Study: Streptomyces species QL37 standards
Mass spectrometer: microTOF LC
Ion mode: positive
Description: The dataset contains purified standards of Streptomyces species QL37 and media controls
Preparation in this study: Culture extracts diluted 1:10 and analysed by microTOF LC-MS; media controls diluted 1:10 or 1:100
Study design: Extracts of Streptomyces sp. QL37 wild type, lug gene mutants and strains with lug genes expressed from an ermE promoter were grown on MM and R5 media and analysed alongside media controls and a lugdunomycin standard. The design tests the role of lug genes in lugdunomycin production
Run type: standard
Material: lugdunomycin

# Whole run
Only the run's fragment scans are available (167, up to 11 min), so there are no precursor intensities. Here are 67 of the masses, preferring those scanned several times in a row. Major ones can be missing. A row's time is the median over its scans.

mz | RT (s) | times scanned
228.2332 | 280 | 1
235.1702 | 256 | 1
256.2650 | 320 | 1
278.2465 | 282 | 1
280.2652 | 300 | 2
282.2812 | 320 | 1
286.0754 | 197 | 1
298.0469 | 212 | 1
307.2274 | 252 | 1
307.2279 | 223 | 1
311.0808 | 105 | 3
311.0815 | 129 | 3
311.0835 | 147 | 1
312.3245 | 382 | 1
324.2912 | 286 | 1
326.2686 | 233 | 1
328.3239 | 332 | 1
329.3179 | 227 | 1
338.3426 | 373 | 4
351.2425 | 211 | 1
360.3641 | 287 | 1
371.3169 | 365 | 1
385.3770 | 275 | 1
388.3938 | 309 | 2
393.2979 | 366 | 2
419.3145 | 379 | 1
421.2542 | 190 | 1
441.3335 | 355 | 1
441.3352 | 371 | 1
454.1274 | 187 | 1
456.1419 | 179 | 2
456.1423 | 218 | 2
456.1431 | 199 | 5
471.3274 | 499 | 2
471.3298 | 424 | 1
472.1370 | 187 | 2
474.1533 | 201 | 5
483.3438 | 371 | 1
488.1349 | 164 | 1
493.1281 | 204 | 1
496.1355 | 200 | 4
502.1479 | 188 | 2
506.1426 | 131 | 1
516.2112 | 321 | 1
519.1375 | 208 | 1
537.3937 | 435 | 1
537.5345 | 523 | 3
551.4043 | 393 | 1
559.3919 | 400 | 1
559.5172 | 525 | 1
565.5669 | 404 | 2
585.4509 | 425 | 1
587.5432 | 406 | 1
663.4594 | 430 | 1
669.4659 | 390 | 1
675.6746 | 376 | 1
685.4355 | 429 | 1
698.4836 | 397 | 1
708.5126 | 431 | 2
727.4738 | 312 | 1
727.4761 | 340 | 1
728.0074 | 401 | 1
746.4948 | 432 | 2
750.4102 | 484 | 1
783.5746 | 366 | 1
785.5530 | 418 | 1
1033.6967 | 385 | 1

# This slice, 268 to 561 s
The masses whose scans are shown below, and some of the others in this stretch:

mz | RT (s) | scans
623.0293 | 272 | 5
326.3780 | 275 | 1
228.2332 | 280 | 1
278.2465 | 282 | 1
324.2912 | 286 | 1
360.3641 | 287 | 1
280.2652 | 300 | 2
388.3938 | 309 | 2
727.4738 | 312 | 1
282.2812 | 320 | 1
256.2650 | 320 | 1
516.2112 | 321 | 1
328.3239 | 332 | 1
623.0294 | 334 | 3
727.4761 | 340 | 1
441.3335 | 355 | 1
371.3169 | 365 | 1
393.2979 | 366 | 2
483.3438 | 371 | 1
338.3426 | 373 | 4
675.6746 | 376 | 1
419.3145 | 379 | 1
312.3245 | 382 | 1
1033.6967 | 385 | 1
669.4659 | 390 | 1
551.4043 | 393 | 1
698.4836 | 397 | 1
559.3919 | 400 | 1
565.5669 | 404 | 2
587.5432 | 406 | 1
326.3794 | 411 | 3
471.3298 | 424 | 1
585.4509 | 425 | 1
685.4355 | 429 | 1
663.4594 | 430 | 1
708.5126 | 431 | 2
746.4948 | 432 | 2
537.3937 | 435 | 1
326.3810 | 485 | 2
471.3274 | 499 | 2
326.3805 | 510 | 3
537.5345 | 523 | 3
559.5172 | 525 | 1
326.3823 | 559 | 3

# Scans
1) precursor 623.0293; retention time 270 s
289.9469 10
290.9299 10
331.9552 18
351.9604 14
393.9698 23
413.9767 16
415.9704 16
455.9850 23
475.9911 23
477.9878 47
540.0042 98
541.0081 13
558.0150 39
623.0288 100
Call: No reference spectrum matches. Ranked ion formulas (unconfirmed): C27H15N2O14S+, score 0.15.

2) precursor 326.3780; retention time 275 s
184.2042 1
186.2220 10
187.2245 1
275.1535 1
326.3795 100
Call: Didecyl-dimethylammonium, CCCCCCCCCC[N+](C)(C)CCCCCCCCCC or a close isomer (C22H48N, [M]+). (p = 0.96). Class: Organonitrogen compounds.
Peak assignments: 184.2042 C12H26N+; 186.2220 C12H28N+; 326.3795 C22H48N+ (precursor)

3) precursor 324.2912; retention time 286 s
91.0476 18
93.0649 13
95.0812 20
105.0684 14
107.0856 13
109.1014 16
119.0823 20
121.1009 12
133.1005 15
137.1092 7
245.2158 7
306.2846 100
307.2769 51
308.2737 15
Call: Ion formula probably C20H38NO2+.

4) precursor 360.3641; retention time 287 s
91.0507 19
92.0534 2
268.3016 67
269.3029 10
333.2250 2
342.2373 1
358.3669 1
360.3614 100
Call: [M]+ of C25H46N; a weak lead is Cetalkonium, CCCCCCCCCCCCCCCC[N+](C)(C)Cc1ccccc1 or something close to it. (p = 0.67).
Peak assignments: 268.3016 C18H38N+ (loss of C7H8); 360.3614 C25H46N+ (precursor)

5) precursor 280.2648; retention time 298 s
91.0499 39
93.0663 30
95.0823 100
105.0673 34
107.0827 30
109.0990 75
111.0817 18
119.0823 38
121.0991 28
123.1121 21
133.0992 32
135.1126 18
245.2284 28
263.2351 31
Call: Ion formula C18H34NO+; adduct and structure open. A better scan would help confirm this. Some main peaks are unassigned, so the spectrum may be mixed.

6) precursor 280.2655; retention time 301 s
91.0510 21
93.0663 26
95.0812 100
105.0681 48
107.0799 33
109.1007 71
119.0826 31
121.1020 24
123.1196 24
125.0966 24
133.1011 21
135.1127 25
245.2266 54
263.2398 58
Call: Ion formula C18H34NO+; adduct and structure open. (p = 0.99).
Peak assignments: 105.0681 C8H9+; 109.1007 C8H13+; 121.1020 C9H13+; 125.0966 C8H13O+; 133.1011 C10H13+; 245.2266 C18H29+ (loss of H2O + NH3); 263.2398 C18H31O+ (loss of NH3)

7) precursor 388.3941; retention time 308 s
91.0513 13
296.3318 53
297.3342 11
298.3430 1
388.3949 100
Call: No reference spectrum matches. Ranked ion formulas (unconfirmed): C27H50N+, score 0.12.

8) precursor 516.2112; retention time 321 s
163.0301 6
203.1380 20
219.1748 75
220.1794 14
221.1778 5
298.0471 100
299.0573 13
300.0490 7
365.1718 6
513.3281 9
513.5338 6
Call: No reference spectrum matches. No formula scored well.

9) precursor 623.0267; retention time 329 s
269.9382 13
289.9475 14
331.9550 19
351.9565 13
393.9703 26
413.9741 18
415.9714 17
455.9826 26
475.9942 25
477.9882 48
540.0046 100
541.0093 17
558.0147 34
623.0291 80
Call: Likely inorganic or metal-containing ion. (p = 0.80)

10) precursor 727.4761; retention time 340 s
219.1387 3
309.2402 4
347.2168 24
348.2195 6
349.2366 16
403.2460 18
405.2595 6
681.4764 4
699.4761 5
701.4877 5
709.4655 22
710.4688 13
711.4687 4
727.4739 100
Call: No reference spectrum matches. Ranked ion formulas (unconfirmed): C38H67N2O11+, score 0.22; C45H63N2O6+, score 0.09. Mass differences fit H2O to 709.4655, CO to 699.4761.

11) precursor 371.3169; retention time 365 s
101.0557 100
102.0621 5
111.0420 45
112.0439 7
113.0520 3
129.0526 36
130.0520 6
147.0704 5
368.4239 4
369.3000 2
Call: Ion formula probably C22H43O4+. This ion alone may not settle the call. Some main peaks are unassigned, so the spectrum may be mixed.

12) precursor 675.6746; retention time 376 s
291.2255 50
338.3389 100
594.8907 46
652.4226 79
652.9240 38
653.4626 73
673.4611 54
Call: Ion formula probably C44H87N2O2+. This ion alone may not settle the call.

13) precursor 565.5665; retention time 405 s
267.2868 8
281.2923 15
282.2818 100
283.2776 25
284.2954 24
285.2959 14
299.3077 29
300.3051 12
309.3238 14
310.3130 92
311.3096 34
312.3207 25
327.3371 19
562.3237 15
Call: [M+H]+ of C36H72N2O2; probably N-[2-(hexadecanoylamino)ethyl]octadecanamide, CCCCCCCCCCCCCCCCCC(=O)NCCNC(=O)CCCCCCCCCCCCCCC or a near isomer. (p = 0.75).
Peak assignments: 281.2923 C18H37N2+; 282.2818 C18H36NO+; 283.2776 C17H35N2O+; 284.2954 C18H38NO+; 299.3077 C18H39N2O+; 309.3238 C20H41N2+; 310.3130 C20H40NO+; 327.3371 C20H43N2O+

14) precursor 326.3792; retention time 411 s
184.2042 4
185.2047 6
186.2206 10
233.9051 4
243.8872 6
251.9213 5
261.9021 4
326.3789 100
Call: [M]+ of C22H48N; a weak lead is Didecyl-dimethylammonium, CCCCCCCCCC[N+](C)(C)CCCCCCCCCC or something close to it.

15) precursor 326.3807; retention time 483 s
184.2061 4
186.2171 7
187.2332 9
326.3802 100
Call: Ion formula C22H48N+; adduct and structure open.

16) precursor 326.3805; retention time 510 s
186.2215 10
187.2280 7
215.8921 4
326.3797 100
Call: [M]+ of C22H48N; probably Didecyl-dimethylammonium, CCCCCCCCCC[N+](C)(C)CCCCCCCCCC or a near isomer.

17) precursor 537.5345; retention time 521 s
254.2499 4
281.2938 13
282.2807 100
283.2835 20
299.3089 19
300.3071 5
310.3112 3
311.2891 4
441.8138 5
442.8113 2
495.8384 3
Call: [M+H]+ of C34H68N2O2; a weak lead is N-[2-(hexadecanoylamino)ethyl]hexadecanamide, CCCCCCCCCCCCCCCC(=O)NCCNC(=O)CCCCCCCCCCCCCCC or something close to it. (p = 0.67).
Peak assignments: 254.2499 C16H32NO+; 281.2938 C18H37N2+; 282.2807 C18H36NO+; 299.3089 C18H39N2O+

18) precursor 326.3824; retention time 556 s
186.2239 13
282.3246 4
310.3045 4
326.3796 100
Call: [M]+ of C22H48N; a weak lead is Didecyl-dimethylammonium, CCCCCCCCCC[N+](C)(C)CCCCCCCCCC or something close to it.

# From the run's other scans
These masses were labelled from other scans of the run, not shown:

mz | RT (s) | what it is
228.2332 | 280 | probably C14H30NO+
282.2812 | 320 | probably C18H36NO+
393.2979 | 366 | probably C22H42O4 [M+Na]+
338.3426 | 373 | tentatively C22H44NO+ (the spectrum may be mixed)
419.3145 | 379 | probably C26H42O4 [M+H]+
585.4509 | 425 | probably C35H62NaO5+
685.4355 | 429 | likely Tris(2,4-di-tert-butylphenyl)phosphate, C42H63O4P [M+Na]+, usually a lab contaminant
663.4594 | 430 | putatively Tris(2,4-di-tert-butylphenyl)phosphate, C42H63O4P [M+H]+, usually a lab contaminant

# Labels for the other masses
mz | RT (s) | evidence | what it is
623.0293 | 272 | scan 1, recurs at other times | unknown (perhaps background, or a peak's tail)
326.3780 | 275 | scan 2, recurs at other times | Didecyl-dimethylammonium or an isomer, C22H48N [M]+, usually a lab contaminant (perhaps background, or a peak's tail)
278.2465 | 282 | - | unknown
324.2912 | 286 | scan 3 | tentatively C20H38NO2+
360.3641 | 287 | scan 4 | tentatively Cetalkonium or an isomer, C25H46N [M]+, usually a lab contaminant
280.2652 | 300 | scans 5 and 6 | probably C18H34NO+ (the spectrum may be mixed)
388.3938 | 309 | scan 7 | unknown
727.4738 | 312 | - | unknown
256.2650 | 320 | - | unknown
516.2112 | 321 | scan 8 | unknown
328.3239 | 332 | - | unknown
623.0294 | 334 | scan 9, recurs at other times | probably an inorganic or metal-containing ion (perhaps background, or a peak's tail)
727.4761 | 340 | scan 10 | unknown
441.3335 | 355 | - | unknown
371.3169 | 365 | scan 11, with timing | probably [M+H]+ of the molecule that gives 393.2979 (C22H42O4)
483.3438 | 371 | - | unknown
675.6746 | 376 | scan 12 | tentatively C44H87N2O2+
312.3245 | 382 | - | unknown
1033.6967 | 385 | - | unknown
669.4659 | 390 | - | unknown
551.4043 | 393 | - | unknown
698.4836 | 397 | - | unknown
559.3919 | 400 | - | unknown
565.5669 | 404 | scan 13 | likely N-[2-(hexadecanoylamino)ethyl]octadecanamide or an isomer, C36H72N2O2 [M+H]+, usually a lab contaminant
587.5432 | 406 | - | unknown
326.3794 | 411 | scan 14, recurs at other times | tentatively Didecyl-dimethylammonium or an isomer, C22H48N [M]+, usually a lab contaminant (perhaps background, or a peak's tail)
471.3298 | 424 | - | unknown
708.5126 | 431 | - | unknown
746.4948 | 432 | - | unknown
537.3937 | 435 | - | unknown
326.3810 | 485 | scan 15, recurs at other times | probably C22H48N+ (perhaps background, or a peak's tail)
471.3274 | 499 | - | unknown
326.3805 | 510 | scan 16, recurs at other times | likely Didecyl-dimethylammonium or an isomer, C22H48N [M]+, usually a lab contaminant (perhaps background, or a peak's tail)
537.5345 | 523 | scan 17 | tentatively N-[2-(hexadecanoylamino)ethyl]hexadecanamide or an isomer, C34H68N2O2 [M+H]+, usually a lab contaminant
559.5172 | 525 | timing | probably [M+Na]+ of the molecule that gives 537.5345 (tentatively N-[2-(hexadecanoylamino)ethyl]hexadecanamide or an isomer), usually a lab contaminant
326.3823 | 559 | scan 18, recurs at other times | tentatively Didecyl-dimethylammonium or an isomer, C22H48N [M]+, usually a lab contaminant (perhaps background, or a peak's tail)

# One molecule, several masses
- At 366 s, 2 masses probably come from one molecule, C22H42O4: 393.2979 [M+Na]+ and 371.3169 [M+H]+.
- At 523 s, 2 masses probably come from one molecule, tentatively N-[2-(hexadecanoylamino)ethyl]hexadecanamide or an isomer (C34H68N2O2), usually a lab contaminant: 537.5345 [M+H]+ and 559.5172 [M+Na]+.